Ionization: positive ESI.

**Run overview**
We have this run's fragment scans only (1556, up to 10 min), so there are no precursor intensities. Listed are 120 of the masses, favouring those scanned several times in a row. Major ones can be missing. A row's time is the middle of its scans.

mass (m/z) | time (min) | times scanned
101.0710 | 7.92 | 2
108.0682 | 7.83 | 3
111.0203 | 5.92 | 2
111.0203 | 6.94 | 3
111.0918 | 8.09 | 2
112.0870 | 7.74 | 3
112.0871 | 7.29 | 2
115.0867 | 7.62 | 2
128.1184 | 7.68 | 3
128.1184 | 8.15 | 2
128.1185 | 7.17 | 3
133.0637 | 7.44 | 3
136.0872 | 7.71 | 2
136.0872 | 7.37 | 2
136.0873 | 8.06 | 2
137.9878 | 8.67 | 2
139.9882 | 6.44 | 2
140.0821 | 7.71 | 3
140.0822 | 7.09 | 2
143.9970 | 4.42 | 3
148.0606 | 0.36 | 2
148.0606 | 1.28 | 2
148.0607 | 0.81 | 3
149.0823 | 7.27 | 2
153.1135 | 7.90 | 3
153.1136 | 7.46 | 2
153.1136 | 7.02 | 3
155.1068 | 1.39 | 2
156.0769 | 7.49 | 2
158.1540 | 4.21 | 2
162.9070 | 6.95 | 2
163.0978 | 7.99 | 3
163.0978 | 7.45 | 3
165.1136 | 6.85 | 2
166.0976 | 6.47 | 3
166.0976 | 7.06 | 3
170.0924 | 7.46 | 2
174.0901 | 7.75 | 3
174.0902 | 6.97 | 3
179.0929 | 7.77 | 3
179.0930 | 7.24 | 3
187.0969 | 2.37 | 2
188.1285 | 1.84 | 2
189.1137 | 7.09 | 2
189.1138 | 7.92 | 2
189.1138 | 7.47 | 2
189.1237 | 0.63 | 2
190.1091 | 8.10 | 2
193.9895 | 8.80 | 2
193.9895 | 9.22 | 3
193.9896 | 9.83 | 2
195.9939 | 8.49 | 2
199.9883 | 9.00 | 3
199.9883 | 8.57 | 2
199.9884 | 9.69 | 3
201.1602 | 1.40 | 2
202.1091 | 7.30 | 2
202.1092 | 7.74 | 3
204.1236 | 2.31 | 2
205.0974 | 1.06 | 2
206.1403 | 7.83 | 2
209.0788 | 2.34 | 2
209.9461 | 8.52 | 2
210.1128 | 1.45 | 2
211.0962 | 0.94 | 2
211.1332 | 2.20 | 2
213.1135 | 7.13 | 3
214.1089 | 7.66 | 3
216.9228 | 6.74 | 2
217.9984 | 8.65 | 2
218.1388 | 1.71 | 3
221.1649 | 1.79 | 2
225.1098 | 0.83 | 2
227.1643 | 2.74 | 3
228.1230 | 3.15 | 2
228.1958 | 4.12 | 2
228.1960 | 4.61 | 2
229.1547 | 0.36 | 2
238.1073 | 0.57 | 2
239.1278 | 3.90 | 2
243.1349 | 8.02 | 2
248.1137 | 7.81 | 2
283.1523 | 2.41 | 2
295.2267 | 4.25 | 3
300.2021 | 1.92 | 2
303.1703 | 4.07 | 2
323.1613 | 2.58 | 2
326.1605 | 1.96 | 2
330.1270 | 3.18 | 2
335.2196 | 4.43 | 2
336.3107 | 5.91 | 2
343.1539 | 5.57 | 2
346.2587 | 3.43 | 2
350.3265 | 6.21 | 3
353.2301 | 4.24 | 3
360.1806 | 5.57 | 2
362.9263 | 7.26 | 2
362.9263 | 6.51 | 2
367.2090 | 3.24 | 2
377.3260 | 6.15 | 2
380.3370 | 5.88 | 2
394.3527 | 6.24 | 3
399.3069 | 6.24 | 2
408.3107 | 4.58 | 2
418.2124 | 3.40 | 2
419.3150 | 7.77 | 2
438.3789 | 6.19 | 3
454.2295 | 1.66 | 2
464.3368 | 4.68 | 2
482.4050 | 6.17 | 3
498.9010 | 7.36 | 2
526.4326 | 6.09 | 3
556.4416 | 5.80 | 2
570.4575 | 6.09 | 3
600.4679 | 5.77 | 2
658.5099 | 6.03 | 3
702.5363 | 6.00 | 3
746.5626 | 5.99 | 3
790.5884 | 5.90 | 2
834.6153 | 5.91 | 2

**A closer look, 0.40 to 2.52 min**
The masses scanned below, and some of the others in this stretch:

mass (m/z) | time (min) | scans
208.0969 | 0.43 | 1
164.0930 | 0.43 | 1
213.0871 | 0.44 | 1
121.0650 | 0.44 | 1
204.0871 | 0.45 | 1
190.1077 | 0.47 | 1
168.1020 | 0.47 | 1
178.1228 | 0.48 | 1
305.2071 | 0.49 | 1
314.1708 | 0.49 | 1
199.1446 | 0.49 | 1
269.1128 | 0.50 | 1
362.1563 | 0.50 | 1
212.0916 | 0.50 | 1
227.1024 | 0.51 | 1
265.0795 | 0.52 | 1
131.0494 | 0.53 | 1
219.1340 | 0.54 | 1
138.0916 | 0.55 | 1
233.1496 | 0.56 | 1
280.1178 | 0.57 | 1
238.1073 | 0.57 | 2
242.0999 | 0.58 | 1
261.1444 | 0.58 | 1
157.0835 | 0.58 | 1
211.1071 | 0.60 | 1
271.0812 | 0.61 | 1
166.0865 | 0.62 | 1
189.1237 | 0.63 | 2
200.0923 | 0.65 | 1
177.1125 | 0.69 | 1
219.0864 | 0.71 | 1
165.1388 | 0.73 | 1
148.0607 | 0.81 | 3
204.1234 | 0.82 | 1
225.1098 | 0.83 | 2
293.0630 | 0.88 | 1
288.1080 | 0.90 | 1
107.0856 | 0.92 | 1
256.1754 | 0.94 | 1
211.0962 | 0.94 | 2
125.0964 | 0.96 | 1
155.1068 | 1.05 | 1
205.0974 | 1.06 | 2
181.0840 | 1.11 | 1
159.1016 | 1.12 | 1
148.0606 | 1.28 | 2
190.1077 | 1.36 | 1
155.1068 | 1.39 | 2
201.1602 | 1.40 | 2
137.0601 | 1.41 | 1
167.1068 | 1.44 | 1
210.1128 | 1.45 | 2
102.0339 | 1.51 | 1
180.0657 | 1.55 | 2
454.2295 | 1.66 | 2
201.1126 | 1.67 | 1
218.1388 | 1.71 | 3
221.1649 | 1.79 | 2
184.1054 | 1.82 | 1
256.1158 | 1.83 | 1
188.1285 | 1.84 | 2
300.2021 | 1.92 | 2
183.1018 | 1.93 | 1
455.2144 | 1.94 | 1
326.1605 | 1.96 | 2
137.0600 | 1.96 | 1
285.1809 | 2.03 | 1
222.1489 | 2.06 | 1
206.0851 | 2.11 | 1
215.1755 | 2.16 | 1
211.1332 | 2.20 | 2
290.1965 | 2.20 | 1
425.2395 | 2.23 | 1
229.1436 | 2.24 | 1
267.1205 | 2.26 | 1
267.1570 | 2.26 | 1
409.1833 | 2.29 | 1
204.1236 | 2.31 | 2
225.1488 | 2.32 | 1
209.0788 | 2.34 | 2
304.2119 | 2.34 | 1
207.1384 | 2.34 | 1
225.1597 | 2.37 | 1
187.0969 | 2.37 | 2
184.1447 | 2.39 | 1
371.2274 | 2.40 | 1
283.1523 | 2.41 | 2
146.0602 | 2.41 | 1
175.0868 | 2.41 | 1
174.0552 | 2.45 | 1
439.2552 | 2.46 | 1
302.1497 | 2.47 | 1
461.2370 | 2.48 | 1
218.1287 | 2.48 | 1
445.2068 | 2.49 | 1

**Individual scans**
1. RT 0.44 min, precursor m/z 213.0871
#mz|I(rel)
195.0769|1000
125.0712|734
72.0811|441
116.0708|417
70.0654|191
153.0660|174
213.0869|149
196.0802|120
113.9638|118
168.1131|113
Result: Likely formula C9H12N2O4 ([M+H]+, ion C9H13N2O4+). (p = 0.91).
Candidates for C9H12N2O4 [M+H]+, with the chance of each: O=C(O)CC1NC(=O)C2CCCN2C1=O 0.13; other 0.87
Peak formulas, by exact mass: 70.0654 C4H8N+; 72.0811 C4H10N+; 116.0708 C5H10NO2+; 125.0712 C6H9N2O+; 153.0660 C7H9N2O2+; 195.0769 C9H11N2O3+; 213.0869 C9H13N2O4+ precursor

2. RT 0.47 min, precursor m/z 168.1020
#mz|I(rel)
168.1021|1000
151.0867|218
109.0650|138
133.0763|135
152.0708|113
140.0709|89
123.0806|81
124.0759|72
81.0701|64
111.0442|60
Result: The ion is C9H14NO2+. (p = 0.93).
Candidates for C9H13NO2 [M+H]+, with the chance of each: Azaspirodecanedione, O=C1CC2(CCCC2)CC(=O)N1 0.25; pyrithyldione, CCC1(CC)C(=O)C=CN=C1O 0.09; 4-hydroxy-4a,5,6,7,8,8a-hexahydro-1H-quinolin-2-one, O=C1C=C(O)C2CCCCC2N1 0.04; other 0.62
Peak formulas, by exact mass: 81.0701 C6H9+; 109.0650 C7H9O+; 111.0442 C6H7O2+; 123.0806 C8H11O+; 124.0759 C7H10NO+; 140.0709 C7H10NO2+; 152.0708 C8H10NO2+; 168.1021 C9H14NO2+ precursor

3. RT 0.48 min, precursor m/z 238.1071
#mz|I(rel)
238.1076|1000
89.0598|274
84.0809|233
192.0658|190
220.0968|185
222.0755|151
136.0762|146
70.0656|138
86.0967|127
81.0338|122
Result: Tentatively 3-(4-hydroxyphenyl)-2-(propanoylamino)propanoic acid, CCC(=O)NC(Cc1ccc(O)cc1)C(=O)O (C12H15NO4, [M+H]+). (p = 0.55).
Candidates for C12H15NO4 [M+H]+, with the chance of each: 3-(4-hydroxyphenyl)-2-(propanoylamino)propanoic acid, CCC(=O)NC(Cc1ccc(O)cc1)C(=O)O 0.55; other 0.45
Peak formulas, by exact mass: 70.0656 C4H8N+; 81.0338 C5H5O+; 84.0809 C5H10N+; 86.0967 C5H12N+; 89.0598 C4H9O2+; 136.0762 C8H10NO+; 192.0658 C10H10NO3+; 220.0968 C12H14NO3+; 222.0755 C11H12NO4+; 238.1076 C12H16NO4+ precursor

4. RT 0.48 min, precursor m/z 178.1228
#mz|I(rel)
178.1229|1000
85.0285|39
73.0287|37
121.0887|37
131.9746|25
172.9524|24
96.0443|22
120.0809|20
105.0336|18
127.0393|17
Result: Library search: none. No confident formula. Low-mass fragments fit 120.0809 C8H10N+, 96.0443 C5H6NO+. Commonly read as 120.0809 (phenylalanine immonium), though other structures fit.

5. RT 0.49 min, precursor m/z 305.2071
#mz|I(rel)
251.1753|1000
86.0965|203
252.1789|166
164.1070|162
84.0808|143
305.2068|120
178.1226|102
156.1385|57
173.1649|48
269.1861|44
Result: Level 4: C14H28N2O5 | [M+H]+.
Peak formulas, by exact mass: 84.0808 C5H10N+; 86.0965 C5H12N+; 156.1385 C9H18NO+; 164.1070 C10H14NO+; 173.1649 C9H21N2O+; 178.1226 C11H16NO+; 251.1753 C14H23N2O2+; 269.1861 C14H25N2O3+; 305.2068 C14H29N2O5+ precursor

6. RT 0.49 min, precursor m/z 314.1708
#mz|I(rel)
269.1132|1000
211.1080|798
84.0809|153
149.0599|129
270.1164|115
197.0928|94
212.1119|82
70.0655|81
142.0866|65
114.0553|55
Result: Tentative composition C14H24N3O5+. (p = 0.66).
Peak formulas, by exact mass: 70.0655 C4H8N+; 84.0809 C5H10N+; 114.0553 C5H8NO2+; 142.0866 C7H12NO2+; 149.0599 C9H9O2+; 197.0928 C9H13N2O3+; 211.1080 C10H15N2O3+; 269.1132 C12H17N2O5+

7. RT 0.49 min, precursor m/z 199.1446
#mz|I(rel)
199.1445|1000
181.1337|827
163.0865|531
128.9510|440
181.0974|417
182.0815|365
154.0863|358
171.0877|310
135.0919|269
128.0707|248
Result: The ion is C10H19N2O2+. A better scan would help confirm this.

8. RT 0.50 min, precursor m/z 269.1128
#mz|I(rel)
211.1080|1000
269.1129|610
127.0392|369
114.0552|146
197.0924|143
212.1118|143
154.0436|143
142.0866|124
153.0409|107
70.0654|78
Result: Tentative composition C12H17N2O5+. A better scan would help confirm this. (p = 0.89).
Peak formulas, by exact mass: 70.0654 C4H8N+; 114.0552 C5H8NO2+; 127.0392 C6H7O3+; 142.0866 C7H12NO2+; 197.0924 C9H13N2O3+; 211.1080 C10H15N2O3+; 269.1129 C12H17N2O5+ precursor

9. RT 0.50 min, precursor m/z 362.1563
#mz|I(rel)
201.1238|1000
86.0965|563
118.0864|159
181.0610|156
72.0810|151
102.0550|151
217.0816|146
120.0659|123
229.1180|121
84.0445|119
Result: Likely formula C14H23N3O8 ([M+H]+, ion C14H24N3O8+). (p = 0.97).
Peak formulas, by exact mass: 72.0810 C4H10N+; 84.0445 C4H6NO+; 86.0965 C5H12N+; 102.0550 C4H8NO2+; 118.0864 C5H12NO2+; 120.0659 C4H10NO3+; 181.0610 C8H9N2O3+; 201.1238 C9H17N2O3+; 217.0816 C8H13N2O5+; 229.1180 C10H17N2O4+

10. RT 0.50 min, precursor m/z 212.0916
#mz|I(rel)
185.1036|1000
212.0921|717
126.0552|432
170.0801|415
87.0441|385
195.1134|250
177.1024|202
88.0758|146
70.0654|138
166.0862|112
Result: Tentative composition C10H14NO4+.

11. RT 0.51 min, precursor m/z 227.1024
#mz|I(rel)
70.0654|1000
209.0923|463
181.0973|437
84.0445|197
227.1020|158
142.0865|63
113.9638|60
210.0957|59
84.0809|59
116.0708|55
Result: [M+H]+ of C10H14N2O4; probably Cyclo(Pro-Glu), O=C(O)CCC1NC(=O)C2CCCN2C1=O or a near isomer. (p = 0.73).
Peak formulas, by exact mass: 70.0654 C4H8N+; 84.0445 C4H6NO+; 84.0809 C5H10N+; 116.0708 C5H10NO2+; 142.0865 C7H12NO2+; 181.0973 C9H13N2O2+; 209.0923 C10H13N2O3+; 227.1020 C10H15N2O4+ precursor

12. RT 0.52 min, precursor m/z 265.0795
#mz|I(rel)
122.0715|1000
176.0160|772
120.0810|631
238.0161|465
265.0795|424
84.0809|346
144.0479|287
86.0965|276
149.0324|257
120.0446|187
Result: The ion is C10H14N2NaO5+.

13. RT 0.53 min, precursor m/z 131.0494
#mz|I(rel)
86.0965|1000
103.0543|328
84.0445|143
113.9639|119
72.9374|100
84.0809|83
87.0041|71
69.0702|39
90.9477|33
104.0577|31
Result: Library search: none. No confident formula. Losses from the precursor: CO to 103.0543. Low-mass fragments fit 103.0543 C8H7+, 84.0809 C5H10N+.

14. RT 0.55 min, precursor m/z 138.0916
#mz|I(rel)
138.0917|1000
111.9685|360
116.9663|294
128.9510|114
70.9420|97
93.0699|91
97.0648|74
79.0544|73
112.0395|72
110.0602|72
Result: Tentative composition C8H12NO+. This spectrum alone may not be enough to confirm it.

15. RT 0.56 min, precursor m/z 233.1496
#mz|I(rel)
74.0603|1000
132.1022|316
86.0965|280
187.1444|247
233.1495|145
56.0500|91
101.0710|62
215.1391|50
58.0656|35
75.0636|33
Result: Likely formula C10H20N2O4 ([M+H]+, ion C10H21N2O4+). (p = 0.99). Class: Carboxylic acids and derivatives.
Peak formulas, by exact mass: 56.0500 C3H6N+; 74.0603 C3H8NO+; 86.0965 C5H12N+; 101.0710 C4H9N2O+; 132.1022 C6H14NO2+; 187.1444 C9H19N2O2+; 215.1391 C10H19N2O3+; 233.1495 C10H21N2O4+ precursor

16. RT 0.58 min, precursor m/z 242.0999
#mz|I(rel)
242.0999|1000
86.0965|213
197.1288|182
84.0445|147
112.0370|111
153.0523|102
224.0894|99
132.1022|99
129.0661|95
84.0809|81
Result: Tentatively pantothenic acid, CC(C)(CO)C(O)C(=O)NCCC(=O)O (C9H17NO5, [M+Na]+). (p = 0.59).
Candidates for C9H17NO5 [M+Na]+, with the chance of each: pantothenic acid, CC(C)(CO)C(O)C(=O)NCCC(=O)O 0.59; other 0.41
Peak formulas, by exact mass: 84.0445 C4H6NO+; 84.0809 C5H10N+; 86.0965 C5H12N+; 112.0370 C3H7NNaO2+; 132.1022 C6H14NO2+; 153.0523 C6H10NaO3+; 224.0894 C9H15NNaO4+; 242.0999 C9H17NNaO5+ precursor

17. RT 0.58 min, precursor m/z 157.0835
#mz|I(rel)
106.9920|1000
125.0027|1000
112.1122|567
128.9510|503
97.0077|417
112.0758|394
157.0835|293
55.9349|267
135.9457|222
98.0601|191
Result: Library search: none. No confident formula. Low-mass fragments fit 112.0758 C6H10NO+, 98.0601 C5H8NO+.

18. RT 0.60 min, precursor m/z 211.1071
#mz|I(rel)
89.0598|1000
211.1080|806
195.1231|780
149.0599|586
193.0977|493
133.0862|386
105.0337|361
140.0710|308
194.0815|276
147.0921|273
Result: Likely formula C10H14N2O3 ([M+H]+, ion C10H15N2O3+). (p = 0.80).
Peak formulas, by exact mass: 89.0598 C4H9O2+; 105.0337 C7H5O+; 133.0862 C6H13O3+; 140.0710 C7H10NO2+; 147.0921 C9H11N2+; 149.0599 C9H9O2+; 193.0977 C10H13N2O2+; 194.0815 C10H12NO3+; 211.1080 C10H15N2O3+ precursor

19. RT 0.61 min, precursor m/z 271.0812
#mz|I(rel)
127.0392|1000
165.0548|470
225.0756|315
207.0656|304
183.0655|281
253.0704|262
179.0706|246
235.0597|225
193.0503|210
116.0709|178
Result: Best formula C12H14O7 as [M+H]+; not identified further.
Peak formulas, by exact mass: 127.0392 C6H7O3+; 165.0548 C9H9O3+; 179.0706 C10H11O3+; 183.0655 C9H11O4+; 193.0503 C10H9O4+; 207.0656 C11H11O4+; 225.0756 C11H13O5+; 235.0597 C12H11O5+; 253.0704 C12H13O6+

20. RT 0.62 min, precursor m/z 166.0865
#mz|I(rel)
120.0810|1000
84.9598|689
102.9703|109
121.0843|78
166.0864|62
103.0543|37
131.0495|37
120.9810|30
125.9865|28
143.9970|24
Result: [M+H]+ of C9H11NO2, probably Phenylalanine, NC(Cc1ccccc1)C(=O)O. (p = 0.83).
Candidates for C9H11NO2 [M+H]+, with the chance of each: Phenylalanine, NC(Cc1ccccc1)C(=O)O 0.83; other 0.17
Peak formulas, by exact mass: 120.0810 C8H10N+ phenylalanine immonium; 166.0864 C9H12NO2+ precursor

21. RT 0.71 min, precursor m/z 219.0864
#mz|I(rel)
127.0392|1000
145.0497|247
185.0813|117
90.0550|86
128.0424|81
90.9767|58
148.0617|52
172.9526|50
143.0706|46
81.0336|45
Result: Likely formula C9H14O6 ([M+H]+, ion C9H15O6+). (p = 0.71).
Peak formulas, by exact mass: 81.0336 C5H5O+; 127.0392 C6H7O3+; 143.0706 C7H11O3+; 145.0497 C6H9O4+

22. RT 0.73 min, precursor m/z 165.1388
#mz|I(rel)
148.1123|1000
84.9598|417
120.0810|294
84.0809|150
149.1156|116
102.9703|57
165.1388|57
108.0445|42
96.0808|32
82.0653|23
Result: The ion is C10H17N2+. (p = 0.99).
Candidates for C10H16N2 [M+H]+, with the chance of each: 2-(1-methylpyrrol-2-yl)piperidine, Cn1cccc1C1CCCCN1 0.14; other 0.86
Peak formulas, by exact mass: 84.0809 C5H10N+; 120.0810 C8H10N+; 148.1123 C10H14N+; 165.1388 C10H17N2+ precursor

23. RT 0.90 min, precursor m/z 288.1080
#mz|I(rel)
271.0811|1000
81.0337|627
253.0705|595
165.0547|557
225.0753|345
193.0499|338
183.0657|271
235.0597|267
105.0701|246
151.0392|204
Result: The ion is C12H18NO7+. (p = 0.99).
Peak formulas, by exact mass: 81.0337 C5H5O+; 105.0701 C8H9+; 151.0392 C8H7O3+; 165.0547 C9H9O3+; 183.0657 C9H11O4+; 193.0499 C10H9O4+; 225.0753 C11H13O5+; 235.0597 C12H11O5+; 253.0705 C12H13O6+; 271.0811 C12H15O7+

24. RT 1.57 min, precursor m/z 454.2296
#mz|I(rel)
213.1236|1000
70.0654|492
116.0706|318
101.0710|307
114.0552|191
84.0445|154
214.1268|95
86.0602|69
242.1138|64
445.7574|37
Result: Likely formula C20H31N5O7 ([M+H]+, ion C20H32N5O7+). (p = 0.97).
Candidates for C20H31N5O7 [M+H]+, with the chance of each: CC(=O)NC(C)C(=O)NC(CCC(N)=O)C(=O)N1CCCC1C(=O)N1CCCC1C(=O)O (in silico) 0.22; other 0.78
Peak formulas, by exact mass: 70.0654 C4H8N+; 84.0445 C4H6NO+; 86.0602 C4H8NO+; 101.0710 C4H9N2O+; 114.0552 C5H8NO2+; 116.0706 C5H10NO2+; 213.1236 C10H17N2O3+; 242.1138 C10H16N3O4+

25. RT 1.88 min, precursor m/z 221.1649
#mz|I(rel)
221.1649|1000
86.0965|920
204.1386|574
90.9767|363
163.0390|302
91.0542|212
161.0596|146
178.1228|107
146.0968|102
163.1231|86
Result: Likely formula C13H20N2O ([M+H]+, ion C13H21N2O+). (p = 0.94).
Candidates for C13H20N2O [M+H]+, with the chance of each: N-(5-aminopentyl)-2-phenylacetamide, NCCCCCNC(=O)Cc1ccccc1 (in silico) 0.23; other 0.77
Peak formulas, by exact mass: 86.0965 C5H12N+; 91.0542 C7H7+; 146.0968 C10H12N+; 163.1231 C10H15N2+; 178.1228 C11H16NO+; 204.1386 C13H18NO+; 221.1649 C13H21N2O+ precursor

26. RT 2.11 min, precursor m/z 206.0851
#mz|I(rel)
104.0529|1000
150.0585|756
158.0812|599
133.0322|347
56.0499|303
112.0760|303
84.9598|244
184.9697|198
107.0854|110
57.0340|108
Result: [M+H]+ of C8H15NO3S; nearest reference CCC(=O)NC(CCSC)C(=O)O, or a close isomer.
Peak formulas, by exact mass: 56.0499 C3H6N+; 57.0340 C3H5O+; 104.0529 C4H10NS+; 112.0760 C6H10NO+; 133.0322 C5H9O2S+; 150.0585 C5H12NO2S+; 158.0812 C7H12NO3+

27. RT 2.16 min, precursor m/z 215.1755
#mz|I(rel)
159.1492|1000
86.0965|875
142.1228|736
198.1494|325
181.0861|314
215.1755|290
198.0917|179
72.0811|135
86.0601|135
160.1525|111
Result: The ion is C11H23N2O2+. (p = 1.00).
Peak formulas, by exact mass: 72.0811 C4H10N+; 86.0601 C4H8NO+; 86.0965 C5H12N+; 142.1228 C8H16NO+; 159.1492 C8H19N2O+; 198.1494 C11H20NO2+; 215.1755 C11H23N2O2+ precursor

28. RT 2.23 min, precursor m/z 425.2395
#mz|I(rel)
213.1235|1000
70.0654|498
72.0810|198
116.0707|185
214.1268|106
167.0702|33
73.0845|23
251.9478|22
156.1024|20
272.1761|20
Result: The ion is C20H33N4O6+. (p = 0.99). Class: Polypeptides.
Peak formulas, by exact mass: 70.0654 C4H8N+; 72.0810 C4H10N+; 116.0707 C5H10NO2+; 213.1235 C10H17N2O3+

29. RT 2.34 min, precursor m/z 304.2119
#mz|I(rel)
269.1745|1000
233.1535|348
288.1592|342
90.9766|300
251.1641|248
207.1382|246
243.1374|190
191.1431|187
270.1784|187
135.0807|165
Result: Likely formula C15H26O5 ([M+NH4]+, ion C15H30NO5+). (p = 0.94).
Peak formulas, by exact mass: 135.0807 C9H11O+; 191.1431 C13H19O+; 207.1382 C13H19O2+; 233.1535 C15H21O2+; 251.1641 C15H23O3+; 269.1745 C15H25O4+

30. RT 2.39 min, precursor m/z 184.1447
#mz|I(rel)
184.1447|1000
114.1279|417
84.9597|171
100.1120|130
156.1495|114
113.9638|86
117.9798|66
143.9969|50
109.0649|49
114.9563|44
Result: Tentative composition C9H18N3O+. (p = 0.53).
Candidates for C9H17N3O [M+H]+, with the chance of each: CCCCCC1C(=O)N=C(N)N1C (in silico) 0.12; other 0.88
Peak formulas, by exact mass: 100.1120 C6H14N+; 109.0649 C7H9O+; 114.1279 C7H16N+; 156.1495 C8H18N3+; 184.1447 C9H18N3O+ precursor

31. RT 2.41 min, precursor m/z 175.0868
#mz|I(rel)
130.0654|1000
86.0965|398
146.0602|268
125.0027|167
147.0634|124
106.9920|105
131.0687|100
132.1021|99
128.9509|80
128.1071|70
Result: Tentatively indole-3-acetamide, NC(=O)Cc1c[nH]c2ccccc12 (C10H10N2O, [M+H]+). (p = 0.62).
Candidates for C10H10N2O [M+H]+, with the chance of each: indole-3-acetamide, NC(=O)Cc1c[nH]c2ccccc12 0.62; N-(1H-indol-3-ylmethyl)formamide, O=CNCc1c[nH]c2ccccc12 0.06; other 0.32
Peak formulas, by exact mass: 130.0654 C9H8N+; 146.0602 C9H8NO+

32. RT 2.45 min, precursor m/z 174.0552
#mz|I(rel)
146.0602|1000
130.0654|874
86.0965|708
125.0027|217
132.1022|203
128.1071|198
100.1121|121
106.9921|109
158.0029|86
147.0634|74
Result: Likely formula C10H7NO2 ([M+H]+, ion C10H8NO2+). (p = 1.00).
Candidates for C10H7NO2 [M+H]+, with the chance of each: Quinoline-3-carboxylic acid, O=C(O)c1cnc2ccccc2c1 0.26; 4-quinolinecarboxylic acid, O=C(O)c1ccnc2ccccc12 0.09; 7-methylideneisoindole-1-carboxylic acid, C=c1cccc2c1=C(C(=O)O)N=C2 0.04; other 0.61
Peak formulas, by exact mass: 130.0654 C9H8N+; 146.0602 C9H8NO+

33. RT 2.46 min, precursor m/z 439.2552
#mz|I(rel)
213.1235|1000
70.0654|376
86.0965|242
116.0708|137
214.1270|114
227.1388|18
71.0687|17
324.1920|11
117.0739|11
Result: Likely formula C21H34N4O6 ([M+H]+, ion C21H35N4O6+). (p = 0.99).
Peak formulas, by exact mass: 70.0654 C4H8N+; 86.0965 C5H12N+; 116.0708 C5H10NO2+; 213.1235 C10H17N2O3+

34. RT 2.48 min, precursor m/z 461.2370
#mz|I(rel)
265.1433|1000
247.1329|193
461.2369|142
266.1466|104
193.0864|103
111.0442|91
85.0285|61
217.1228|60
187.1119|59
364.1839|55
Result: Appears at about the same time as scan 33, and together they fit one molecule, C21H34N4O6, as [M+H]+ there and [M+Na]+ here. So this ion is probably C21H34N4NaO6+.
Peak formulas, by exact mass: 85.0285 C4H5O2+; 111.0442 C6H7O2+; 187.1119 C13H15O+; 193.0864 C11H13O3+; 217.1228 C14H17O2+; 247.1329 C15H19O3+; 364.1839 C16H27N3NaO5+; 461.2369 C21H34N4NaO6+ precursor

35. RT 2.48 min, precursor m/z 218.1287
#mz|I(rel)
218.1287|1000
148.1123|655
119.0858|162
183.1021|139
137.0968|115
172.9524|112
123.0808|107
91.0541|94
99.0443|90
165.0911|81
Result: Tentative composition C12H16N3O+. (p = 0.65).
Peak formulas, by exact mass: 91.0541 C7H7+; 119.0858 C9H11+; 123.0808 C8H11O+; 137.0968 C9H13O+; 148.1123 C10H14N+; 218.1287 C12H16N3O+ precursor

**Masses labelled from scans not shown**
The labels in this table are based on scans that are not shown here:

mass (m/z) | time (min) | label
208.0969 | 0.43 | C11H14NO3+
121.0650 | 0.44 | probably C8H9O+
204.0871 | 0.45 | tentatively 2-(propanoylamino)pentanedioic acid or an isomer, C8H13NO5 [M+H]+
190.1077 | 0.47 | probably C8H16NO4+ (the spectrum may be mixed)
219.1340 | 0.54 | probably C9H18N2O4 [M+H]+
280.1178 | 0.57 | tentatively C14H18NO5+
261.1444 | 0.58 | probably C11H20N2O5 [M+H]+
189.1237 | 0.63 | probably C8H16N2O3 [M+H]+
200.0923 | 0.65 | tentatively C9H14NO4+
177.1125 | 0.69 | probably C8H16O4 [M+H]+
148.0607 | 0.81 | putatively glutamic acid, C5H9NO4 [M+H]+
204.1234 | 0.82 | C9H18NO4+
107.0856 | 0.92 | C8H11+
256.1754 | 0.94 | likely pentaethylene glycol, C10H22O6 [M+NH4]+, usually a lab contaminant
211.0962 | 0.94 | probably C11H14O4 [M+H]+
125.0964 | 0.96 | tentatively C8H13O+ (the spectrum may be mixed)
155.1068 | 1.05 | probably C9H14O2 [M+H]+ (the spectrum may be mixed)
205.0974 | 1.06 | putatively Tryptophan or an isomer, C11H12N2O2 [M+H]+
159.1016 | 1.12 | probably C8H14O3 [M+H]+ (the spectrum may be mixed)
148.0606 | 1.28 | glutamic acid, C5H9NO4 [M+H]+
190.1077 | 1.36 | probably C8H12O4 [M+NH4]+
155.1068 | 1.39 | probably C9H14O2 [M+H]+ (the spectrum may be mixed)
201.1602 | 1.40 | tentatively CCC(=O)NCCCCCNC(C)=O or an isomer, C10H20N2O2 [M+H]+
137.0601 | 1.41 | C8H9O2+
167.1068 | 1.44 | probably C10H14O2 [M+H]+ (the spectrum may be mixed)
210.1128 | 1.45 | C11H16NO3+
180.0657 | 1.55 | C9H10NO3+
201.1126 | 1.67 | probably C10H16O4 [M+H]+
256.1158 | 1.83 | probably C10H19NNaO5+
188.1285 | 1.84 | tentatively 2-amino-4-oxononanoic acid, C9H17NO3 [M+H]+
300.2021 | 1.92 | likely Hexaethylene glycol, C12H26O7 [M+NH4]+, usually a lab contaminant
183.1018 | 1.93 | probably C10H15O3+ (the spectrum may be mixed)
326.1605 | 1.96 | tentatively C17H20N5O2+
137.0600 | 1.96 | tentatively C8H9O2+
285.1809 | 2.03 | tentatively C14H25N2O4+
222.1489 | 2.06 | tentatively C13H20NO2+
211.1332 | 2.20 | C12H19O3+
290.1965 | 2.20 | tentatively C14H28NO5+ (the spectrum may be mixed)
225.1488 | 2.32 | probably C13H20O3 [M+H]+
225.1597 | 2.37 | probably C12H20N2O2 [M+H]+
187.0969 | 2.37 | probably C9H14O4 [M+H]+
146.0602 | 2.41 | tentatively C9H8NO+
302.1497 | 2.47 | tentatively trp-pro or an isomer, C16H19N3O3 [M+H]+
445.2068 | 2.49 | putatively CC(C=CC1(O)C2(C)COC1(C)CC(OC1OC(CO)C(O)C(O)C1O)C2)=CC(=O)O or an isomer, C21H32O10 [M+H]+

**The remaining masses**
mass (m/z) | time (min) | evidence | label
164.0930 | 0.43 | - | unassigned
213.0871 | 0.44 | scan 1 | probably C9H12N2O4 [M+H]+
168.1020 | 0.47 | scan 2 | C9H14NO2+
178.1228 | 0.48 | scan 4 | unassigned
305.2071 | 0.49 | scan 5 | probably C14H28N2O5 [M+H]+
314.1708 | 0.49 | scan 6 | tentatively C14H24N3O5+
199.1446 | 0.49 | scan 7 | probably C10H19N2O2+
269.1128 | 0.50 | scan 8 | tentatively C12H17N2O5+
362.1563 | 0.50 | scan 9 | probably C14H23N3O8 [M+H]+
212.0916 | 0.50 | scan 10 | tentatively C10H14NO4+
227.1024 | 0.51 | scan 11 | likely Cyclo(Pro-Glu) or an isomer, C10H14N2O4 [M+H]+
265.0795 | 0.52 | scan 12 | probably C10H14N2NaO5+
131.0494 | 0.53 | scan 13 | unassigned
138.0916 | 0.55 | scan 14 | tentatively C8H12NO+
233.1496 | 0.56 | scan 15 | probably C10H20N2O4 [M+H]+
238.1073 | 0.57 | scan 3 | tentatively 3-(4-hydroxyphenyl)-2-(propanoylamino)propanoic acid, C12H15NO4 [M+H]+
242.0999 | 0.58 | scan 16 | tentatively pantothenic acid, C9H17NO5 [M+Na]+
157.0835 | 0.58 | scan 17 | unassigned
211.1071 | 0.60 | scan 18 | probably C10H14N2O3 [M+H]+
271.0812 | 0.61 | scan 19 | probably C12H14O7 [M+H]+
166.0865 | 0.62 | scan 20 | likely Phenylalanine, C9H11NO2 [M+H]+
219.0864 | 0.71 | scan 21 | probably C9H14O6 [M+H]+
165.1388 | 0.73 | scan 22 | C10H17N2+
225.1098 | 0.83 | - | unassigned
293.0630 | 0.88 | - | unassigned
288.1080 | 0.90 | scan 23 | C12H18NO7+
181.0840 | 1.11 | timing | probably [M+Na]+ of the molecule that gives 159.1016 (C8H14O3)
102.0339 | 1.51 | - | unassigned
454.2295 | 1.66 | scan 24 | probably C20H31N5O7 [M+H]+
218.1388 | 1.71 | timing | probably [M+NH4]+ of the molecule that gives 201.1126 (C10H16O4)
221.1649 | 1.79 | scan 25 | probably C13H20N2O [M+H]+
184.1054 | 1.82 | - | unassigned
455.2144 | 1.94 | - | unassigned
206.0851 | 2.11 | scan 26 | tentatively CCC(=O)NC(CCSC)C(=O)O or an isomer, C8H15NO3S [M+H]+
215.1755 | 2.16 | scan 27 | C11H23N2O2+
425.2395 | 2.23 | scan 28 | C20H33N4O6+
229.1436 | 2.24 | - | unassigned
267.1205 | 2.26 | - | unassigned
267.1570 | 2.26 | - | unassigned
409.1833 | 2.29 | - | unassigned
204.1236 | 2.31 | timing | probably [M+NH4]+ of the molecule that gives 187.0969 (C9H14O4)
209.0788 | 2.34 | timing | probably [M+Na]+ of the molecule that gives 187.0969 (C9H14O4)
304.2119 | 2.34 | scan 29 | probably C15H26O5 [M+NH4]+
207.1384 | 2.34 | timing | probably [M+H-H2O]+ of the molecule that gives 225.1488 (C13H20O3)
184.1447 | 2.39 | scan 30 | tentatively C9H18N3O+
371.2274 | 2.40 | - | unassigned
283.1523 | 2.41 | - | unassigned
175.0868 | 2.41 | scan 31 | tentatively indole-3-acetamide, C10H10N2O [M+H]+
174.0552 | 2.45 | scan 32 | probably C10H7NO2 [M+H]+
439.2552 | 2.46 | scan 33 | probably C21H34N4O6 [M+H]+
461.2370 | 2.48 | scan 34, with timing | probably [M+Na]+ of the molecule that gives 439.2552 (C21H34N4O6)
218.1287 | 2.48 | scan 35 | tentatively C12H16N3O+

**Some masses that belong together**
- At 1.12 min, 2 masses probably come from one molecule, C8H14O3: 159.1016 [M+H]+ and 181.0840 [M+Na]+.
- At 1.67 min, 2 masses probably come from one molecule, C10H16O4: 201.1126 [M+H]+ and 218.1388 [M+NH4]+.
- At 2.32 min, 2 masses probably come from one molecule, C13H20O3: 225.1488 [M+H]+ and 207.1384 [M+H-H2O]+.
- At 2.37 min, 3 masses probably come from one molecule, C9H14O4: 187.0969 [M+H]+, 209.0788 [M+Na]+ and 204.1236 [M+NH4]+.
- At 2.46 min, 2 masses probably come from one molecule, C21H34N4O6: 439.2552 [M+H]+ and 461.2370 [M+Na]+.